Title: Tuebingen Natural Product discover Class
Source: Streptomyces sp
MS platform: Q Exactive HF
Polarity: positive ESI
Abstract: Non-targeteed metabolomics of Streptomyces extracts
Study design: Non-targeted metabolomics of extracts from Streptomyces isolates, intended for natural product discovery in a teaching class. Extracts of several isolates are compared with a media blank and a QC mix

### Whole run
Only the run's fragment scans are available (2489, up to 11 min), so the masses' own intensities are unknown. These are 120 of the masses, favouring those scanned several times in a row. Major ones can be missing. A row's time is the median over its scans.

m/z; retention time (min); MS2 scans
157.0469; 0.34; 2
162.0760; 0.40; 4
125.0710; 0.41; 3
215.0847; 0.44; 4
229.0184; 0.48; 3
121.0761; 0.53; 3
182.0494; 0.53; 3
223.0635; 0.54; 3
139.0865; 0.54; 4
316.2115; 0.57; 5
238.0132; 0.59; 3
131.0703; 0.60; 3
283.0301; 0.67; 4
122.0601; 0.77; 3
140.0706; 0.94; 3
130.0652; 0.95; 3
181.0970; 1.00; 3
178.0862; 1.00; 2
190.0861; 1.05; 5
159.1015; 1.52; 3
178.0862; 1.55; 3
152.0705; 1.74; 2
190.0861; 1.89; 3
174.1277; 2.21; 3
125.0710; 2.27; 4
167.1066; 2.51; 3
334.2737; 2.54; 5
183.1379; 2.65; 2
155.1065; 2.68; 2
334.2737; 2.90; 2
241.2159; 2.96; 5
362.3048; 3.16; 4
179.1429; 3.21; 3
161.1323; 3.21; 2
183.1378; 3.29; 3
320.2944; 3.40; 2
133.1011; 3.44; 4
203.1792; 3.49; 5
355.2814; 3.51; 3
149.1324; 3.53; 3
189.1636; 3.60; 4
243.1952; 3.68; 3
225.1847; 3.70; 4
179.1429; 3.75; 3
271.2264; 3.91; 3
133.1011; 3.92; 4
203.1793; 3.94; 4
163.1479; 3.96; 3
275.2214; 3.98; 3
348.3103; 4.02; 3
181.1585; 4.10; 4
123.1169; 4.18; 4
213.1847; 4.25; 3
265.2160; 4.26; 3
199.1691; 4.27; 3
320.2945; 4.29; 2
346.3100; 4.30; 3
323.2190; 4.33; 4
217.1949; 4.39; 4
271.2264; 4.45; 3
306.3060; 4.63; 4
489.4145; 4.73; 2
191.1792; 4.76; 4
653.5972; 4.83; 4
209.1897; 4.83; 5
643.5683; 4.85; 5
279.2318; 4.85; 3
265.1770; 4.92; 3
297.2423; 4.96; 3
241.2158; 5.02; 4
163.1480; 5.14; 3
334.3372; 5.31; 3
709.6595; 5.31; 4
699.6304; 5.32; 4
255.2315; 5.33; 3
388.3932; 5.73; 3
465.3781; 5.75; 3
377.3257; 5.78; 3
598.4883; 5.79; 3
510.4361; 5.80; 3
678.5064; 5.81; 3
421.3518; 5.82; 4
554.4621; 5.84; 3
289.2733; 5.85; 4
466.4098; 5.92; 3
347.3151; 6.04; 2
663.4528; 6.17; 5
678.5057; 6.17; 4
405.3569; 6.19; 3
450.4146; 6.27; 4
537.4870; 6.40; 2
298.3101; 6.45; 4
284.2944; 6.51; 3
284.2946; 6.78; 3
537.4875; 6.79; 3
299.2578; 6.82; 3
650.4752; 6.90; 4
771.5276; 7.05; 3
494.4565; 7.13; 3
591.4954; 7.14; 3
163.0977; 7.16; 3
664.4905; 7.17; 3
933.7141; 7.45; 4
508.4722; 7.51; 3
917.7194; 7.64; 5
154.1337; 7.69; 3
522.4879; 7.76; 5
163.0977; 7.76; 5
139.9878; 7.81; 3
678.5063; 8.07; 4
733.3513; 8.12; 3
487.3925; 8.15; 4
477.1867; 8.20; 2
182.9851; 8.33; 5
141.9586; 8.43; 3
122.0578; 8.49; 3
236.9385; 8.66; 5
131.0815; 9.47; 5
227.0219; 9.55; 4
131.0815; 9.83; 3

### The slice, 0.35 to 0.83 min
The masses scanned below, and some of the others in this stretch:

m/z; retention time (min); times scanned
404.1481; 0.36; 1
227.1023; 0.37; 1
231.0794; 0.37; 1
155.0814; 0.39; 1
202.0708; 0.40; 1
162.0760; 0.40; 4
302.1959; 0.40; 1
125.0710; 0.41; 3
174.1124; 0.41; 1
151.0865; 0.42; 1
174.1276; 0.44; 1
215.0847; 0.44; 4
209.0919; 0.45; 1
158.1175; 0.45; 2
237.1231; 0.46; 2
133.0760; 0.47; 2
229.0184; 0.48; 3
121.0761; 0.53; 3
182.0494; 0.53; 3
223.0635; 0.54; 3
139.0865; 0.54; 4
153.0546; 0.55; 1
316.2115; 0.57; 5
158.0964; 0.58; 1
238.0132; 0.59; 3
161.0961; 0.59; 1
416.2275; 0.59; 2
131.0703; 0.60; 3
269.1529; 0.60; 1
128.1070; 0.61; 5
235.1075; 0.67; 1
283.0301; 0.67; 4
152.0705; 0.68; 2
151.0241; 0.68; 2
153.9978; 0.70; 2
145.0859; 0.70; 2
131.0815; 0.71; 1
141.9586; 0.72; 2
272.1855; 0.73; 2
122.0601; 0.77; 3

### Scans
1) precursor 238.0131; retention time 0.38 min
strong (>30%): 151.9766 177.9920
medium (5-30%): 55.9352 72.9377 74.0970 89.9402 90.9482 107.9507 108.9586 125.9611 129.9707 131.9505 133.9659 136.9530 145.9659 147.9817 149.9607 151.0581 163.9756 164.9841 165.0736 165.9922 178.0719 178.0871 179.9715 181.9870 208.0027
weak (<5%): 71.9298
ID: Reads as inorganic or metal-containing ion. (p = 0.80)

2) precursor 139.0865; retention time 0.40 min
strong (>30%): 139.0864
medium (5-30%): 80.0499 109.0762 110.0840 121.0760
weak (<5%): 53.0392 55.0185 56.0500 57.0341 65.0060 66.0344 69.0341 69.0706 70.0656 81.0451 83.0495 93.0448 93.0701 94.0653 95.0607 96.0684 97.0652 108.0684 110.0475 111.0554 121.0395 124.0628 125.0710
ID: The ion is C7H11N2O+. (p = 1.00).
Peak formulas, by exact mass: 139.0864 = C7H11N2O+ precursor | 125.0710 = C6H9N2O+ | 121.0760 = C7H9N2+ | 111.0554 = C5H7N2O+ | 109.0762 = C6H9N2+ | 97.0652 = C6H9O+ | 94.0653 = C6H8N+ | 81.0451 = C4H5N2+ | 80.0499 = C5H6N+ | 53.0392 = C4H5+

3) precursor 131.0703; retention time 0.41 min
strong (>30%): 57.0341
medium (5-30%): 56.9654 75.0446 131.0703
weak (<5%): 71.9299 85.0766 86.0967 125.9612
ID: C6H11O3+; most likely C6H10O3 as [M+H]+. No structure assigned. (p = 0.82).
Candidates, with the chance of each: Propionic anhydride, CCC(=O)OC(=O)CC as [M+H]+ (0.14) | Glycerol 1-propanoate, CCC(=O)OCC(O)CO as [M+H-H2O]+ (0.06) | 2-oxopropyl propanoate, CCC(=O)OCC(C)=O as [M+H]+ (0.05) | (3-methyloxiran-2-yl) propanoate, CCC(=O)OC1OC1C as [M+H]+ (0.03) | not listed (0.72)
Peak formulas, by exact mass: 131.0703 = C6H11O3+ precursor | 75.0446 = C3H7O2+ | 57.0341 = C3H5O+

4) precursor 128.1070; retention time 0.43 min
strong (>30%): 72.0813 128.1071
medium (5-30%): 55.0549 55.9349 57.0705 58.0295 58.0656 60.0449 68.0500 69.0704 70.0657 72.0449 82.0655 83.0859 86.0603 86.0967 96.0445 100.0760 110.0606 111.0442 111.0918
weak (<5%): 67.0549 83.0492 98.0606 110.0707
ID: The ion is C7H14NO+. (p = 0.97).
Peak formulas, by exact mass: 128.1071 = C7H14NO+ precursor | 100.0760 = C5H10NO+ | 98.0606 = C5H8NO+ | 86.0967 = C5H12N+ | 86.0603 = C4H8NO+ | 83.0859 = C6H11+ | 83.0492 = C5H7O+ | 82.0655 = C5H8N+ | 72.0813 = C4H10N+ | 72.0449 = C3H6NO+ | 70.0657 = C4H8N+ | 69.0704 = C5H9+ | 68.0500 = C4H6N+ | 67.0549 = C5H7+ | 60.0449 = C2H6NO+ | 58.0656 = C3H8N+ | 58.0295 = C2H4NO+ | 57.0705 = C4H9+ | 55.0549 = C4H7+

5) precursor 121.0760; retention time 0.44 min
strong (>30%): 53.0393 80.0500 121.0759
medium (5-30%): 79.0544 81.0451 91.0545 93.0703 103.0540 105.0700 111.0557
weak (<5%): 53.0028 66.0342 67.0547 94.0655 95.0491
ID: The ion is C7H9N2+. (p = 0.99).
Peak formulas, by exact mass: 121.0759 = C7H9N2+ precursor | 94.0655 = C6H8N+ | 81.0451 = C4H5N2+ | 80.0500 = C5H6N+ | 79.0544 = C6H7+ | 53.0393 = C4H5+

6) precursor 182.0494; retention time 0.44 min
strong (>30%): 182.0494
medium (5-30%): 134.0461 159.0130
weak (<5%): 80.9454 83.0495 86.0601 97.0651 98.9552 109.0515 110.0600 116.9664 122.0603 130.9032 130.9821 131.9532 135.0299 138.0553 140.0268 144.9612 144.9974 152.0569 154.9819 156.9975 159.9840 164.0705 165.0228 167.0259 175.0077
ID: The ion is C6H8N5S+.

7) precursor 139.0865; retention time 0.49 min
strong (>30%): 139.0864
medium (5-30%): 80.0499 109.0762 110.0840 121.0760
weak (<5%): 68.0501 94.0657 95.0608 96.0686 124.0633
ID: The ion is C7H11N2O+. (p = 1.00).
Peak formulas, by exact mass: 139.0864 = C7H11N2O+ precursor | 121.0760 = C7H9N2+ | 109.0762 = C6H9N2+ | 95.0608 = C5H7N2+ | 94.0657 = C6H8N+ | 80.0499 = C5H6N+ | 68.0501 = C4H6N+

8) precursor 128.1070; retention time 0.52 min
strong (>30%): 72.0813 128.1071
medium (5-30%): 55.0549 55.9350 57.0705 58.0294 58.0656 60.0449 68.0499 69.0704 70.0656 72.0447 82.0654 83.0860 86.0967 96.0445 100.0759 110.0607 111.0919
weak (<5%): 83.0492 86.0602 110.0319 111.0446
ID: The ion is C7H14NO+. (p = 0.97).
Peak formulas, by exact mass: 128.1071 = C7H14NO+ precursor | 100.0759 = C5H10NO+ | 86.0967 = C5H12N+ | 86.0602 = C4H8NO+ | 83.0860 = C6H11+ | 83.0492 = C5H7O+ | 82.0654 = C5H8N+ | 72.0813 = C4H10N+ | 72.0447 = C3H6NO+ | 70.0656 = C4H8N+ | 69.0704 = C5H9+ | 68.0499 = C4H6N+ | 60.0449 = C2H6NO+ | 58.0656 = C3H8N+ | 58.0294 = C2H4NO+ | 57.0705 = C4H9+ | 55.0549 = C4H7+

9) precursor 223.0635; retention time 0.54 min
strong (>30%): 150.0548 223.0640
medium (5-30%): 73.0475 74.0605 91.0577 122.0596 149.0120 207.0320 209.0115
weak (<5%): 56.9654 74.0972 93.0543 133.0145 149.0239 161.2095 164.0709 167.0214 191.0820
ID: Formula: undetermined. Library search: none.

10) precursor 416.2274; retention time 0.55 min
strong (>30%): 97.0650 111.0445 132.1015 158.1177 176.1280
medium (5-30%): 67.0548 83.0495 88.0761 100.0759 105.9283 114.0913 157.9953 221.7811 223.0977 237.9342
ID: Tentative composition C20H34NO8+. (p = 0.84).
Peak formulas, by exact mass: 223.0977 = C12H15O4+ | 176.1280 = C8H18NO3+ | 158.1177 = C8H16NO2+ | 132.1015 = C6H14NO2+ | 114.0913 = C6H12NO+ | 111.0445 = C6H7O2+ | 100.0759 = C5H10NO+ | 97.0650 = C6H9O+ | 88.0761 = C4H10NO+ | 83.0495 = C5H7O+ | 67.0548 = C5H7+

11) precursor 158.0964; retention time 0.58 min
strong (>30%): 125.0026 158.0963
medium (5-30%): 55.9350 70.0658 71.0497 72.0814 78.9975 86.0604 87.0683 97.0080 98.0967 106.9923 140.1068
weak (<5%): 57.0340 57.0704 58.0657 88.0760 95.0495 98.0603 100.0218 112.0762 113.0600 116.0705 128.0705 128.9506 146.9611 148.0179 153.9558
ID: Low-mass fragments fit 70.0658 C4H8N+. Formula: undetermined. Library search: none.

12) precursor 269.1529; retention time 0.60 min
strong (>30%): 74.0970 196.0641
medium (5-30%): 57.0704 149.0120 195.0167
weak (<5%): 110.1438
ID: Low-mass fragments fit 74.0970 C4H12N+, 57.0704 C4H9+. Tentative formulas, best first: C10H25N2O4S+, score 0.10. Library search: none.

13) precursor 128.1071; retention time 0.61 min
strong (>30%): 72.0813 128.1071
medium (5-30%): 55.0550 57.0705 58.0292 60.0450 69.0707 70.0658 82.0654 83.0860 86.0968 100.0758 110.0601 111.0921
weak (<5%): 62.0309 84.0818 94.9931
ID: The ion is C7H14NO+. (p = 0.97).
Peak formulas, by exact mass: 128.1071 = C7H14NO+ precursor | 100.0758 = C5H10NO+ | 86.0968 = C5H12N+ | 84.0818 = C5H10N+ | 83.0860 = C6H11+ | 82.0654 = C5H8N+ | 72.0813 = C4H10N+ | 70.0658 = C4H8N+ | 69.0707 = C5H9+ | 60.0450 = C2H6NO+ | 58.0292 = C2H4NO+ | 57.0705 = C4H9+ | 55.0550 = C4H7+

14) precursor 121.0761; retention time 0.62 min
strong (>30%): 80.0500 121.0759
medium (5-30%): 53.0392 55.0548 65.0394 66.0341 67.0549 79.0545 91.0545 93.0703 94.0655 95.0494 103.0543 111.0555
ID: The ion is C7H9N2+. (p = 0.99).
Peak formulas, by exact mass: 121.0759 = C7H9N2+ precursor | 94.0655 = C6H8N+ | 80.0500 = C5H6N+ | 79.0545 = C6H7+ | 67.0549 = C5H7+ | 66.0341 = C4H4N+ | 65.0394 = C5H5+ | 55.0548 = C4H7+ | 53.0392 = C4H5+

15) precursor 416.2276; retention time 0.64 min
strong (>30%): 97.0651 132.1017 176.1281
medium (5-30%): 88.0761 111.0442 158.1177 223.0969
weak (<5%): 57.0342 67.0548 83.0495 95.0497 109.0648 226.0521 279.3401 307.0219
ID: Tentative composition C20H34NO8+. (p = 0.84).
Peak formulas, by exact mass: 223.0969 = C12H15O4+ | 176.1281 = C8H18NO3+ | 158.1177 = C8H16NO2+ | 132.1017 = C6H14NO2+ | 111.0442 = C6H7O2+ | 97.0651 = C6H9O+ | 88.0761 = C4H10NO+ | 83.0495 = C5H7O+ | 67.0548 = C5H7+ | 57.0342 = C3H5O+

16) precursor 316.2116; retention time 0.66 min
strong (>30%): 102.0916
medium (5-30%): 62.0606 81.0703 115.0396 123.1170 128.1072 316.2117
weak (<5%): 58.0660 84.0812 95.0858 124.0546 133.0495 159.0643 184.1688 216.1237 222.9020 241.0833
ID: C16H30NO5+; most likely C16H29NO5 as [M+H]+. No structure assigned. (p = 0.90). Likely class: Fatty Acyls.
Candidates for C16H29NO5 [M+H]+, with the chance of each: COC(=O)CCC(=O)OCCN1C(C)(C)CC(O)CC1(C)C (0.11) | CC1(C)CC(OC(=O)CCCC(=O)O)CC(C)(C)N1CCO (in silico) (0.03) | COC(=O)CCC(=O)OC1CC(C)(C)N(CCO)C(C)(C)C1 (in silico) (0.03) | not listed (0.83)
Peak formulas, by exact mass: 316.2117 = C16H30NO5+ precursor | 128.1072 = C7H14NO+ | 123.1170 = C9H15+ | 115.0396 = C5H7O3+ | 102.0916 = C5H12NO+ | 81.0703 = C6H9+ | 62.0606 = C2H8NO+

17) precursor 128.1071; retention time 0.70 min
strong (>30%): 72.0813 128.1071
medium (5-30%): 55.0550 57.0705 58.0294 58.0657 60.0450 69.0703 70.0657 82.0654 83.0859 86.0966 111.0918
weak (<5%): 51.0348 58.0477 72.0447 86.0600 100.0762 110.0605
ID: The ion is C7H14NO+. (p = 0.97).
Peak formulas, by exact mass: 128.1071 = C7H14NO+ precursor | 100.0762 = C5H10NO+ | 86.0966 = C5H12N+ | 86.0600 = C4H8NO+ | 83.0859 = C6H11+ | 82.0654 = C5H8N+ | 72.0813 = C4H10N+ | 72.0447 = C3H6NO+ | 70.0657 = C4H8N+ | 69.0703 = C5H9+ | 60.0450 = C2H6NO+ | 58.0657 = C3H8N+ | 58.0294 = C2H4NO+ | 57.0705 = C4H9+ | 55.0550 = C4H7+

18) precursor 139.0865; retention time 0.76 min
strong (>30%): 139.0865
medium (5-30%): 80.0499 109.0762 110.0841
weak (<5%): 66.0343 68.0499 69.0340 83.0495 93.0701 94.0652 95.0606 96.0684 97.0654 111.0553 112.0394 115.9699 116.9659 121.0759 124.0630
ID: The ion is C7H11N2O+. (p = 1.00).
Peak formulas, by exact mass: 139.0865 = C7H11N2O+ precursor | 124.0630 = C6H8N2O+• | 121.0759 = C7H9N2+ | 111.0553 = C5H7N2O+ | 109.0762 = C6H9N2+ | 97.0654 = C6H9O+ | 95.0606 = C5H7N2+ | 94.0652 = C6H8N+ | 83.0495 = C5H7O+ | 80.0499 = C5H6N+ | 69.0340 = C4H5O+ | 66.0343 = C4H4N+

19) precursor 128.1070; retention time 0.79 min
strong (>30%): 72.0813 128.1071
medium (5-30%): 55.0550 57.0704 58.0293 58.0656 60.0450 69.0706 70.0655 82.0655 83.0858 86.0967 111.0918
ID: The ion is C7H14NO+. (p = 0.97).
Peak formulas, by exact mass: 128.1071 = C7H14NO+ precursor | 86.0967 = C5H12N+ | 83.0858 = C6H11+ | 82.0655 = C5H8N+ | 72.0813 = C4H10N+ | 70.0655 = C4H8N+ | 69.0706 = C5H9+ | 60.0450 = C2H6NO+ | 58.0656 = C3H8N+ | 58.0293 = C2H4NO+ | 57.0704 = C4H9+ | 55.0550 = C4H7+

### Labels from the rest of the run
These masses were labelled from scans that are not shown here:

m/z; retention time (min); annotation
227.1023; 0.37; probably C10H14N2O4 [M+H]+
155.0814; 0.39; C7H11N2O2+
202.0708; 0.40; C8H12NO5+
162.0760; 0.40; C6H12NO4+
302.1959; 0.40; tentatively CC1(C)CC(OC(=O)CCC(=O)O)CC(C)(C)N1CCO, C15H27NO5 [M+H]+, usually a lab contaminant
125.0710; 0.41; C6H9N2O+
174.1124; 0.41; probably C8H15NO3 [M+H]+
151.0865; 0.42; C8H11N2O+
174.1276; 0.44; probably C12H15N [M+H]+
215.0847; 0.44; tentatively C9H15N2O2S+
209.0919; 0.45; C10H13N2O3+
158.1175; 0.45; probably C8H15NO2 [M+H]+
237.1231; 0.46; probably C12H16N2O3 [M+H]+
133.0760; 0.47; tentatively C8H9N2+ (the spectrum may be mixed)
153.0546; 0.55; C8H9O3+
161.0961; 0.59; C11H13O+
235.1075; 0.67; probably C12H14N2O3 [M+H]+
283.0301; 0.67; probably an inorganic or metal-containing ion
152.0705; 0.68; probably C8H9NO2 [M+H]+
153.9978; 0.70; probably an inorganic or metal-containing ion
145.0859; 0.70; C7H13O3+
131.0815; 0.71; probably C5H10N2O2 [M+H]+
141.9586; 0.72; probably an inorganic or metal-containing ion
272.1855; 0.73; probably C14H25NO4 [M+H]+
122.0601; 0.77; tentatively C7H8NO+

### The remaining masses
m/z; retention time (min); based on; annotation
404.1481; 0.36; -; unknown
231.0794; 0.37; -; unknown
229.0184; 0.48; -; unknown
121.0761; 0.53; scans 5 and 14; C7H9N2+
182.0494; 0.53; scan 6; probably C6H8N5S+
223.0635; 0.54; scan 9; unknown
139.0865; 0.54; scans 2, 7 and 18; C7H11N2O+
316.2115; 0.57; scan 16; probably C16H29NO5 [M+H]+
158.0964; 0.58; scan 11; unknown
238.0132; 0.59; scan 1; probably an inorganic or metal-containing ion
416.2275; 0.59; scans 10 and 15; tentatively C20H34NO8+
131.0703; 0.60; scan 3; probably C6H10O3 [M+H]+
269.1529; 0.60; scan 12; unknown
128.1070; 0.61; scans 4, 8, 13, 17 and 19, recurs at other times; C7H14NO+ (perhaps background, or a peak's tail)
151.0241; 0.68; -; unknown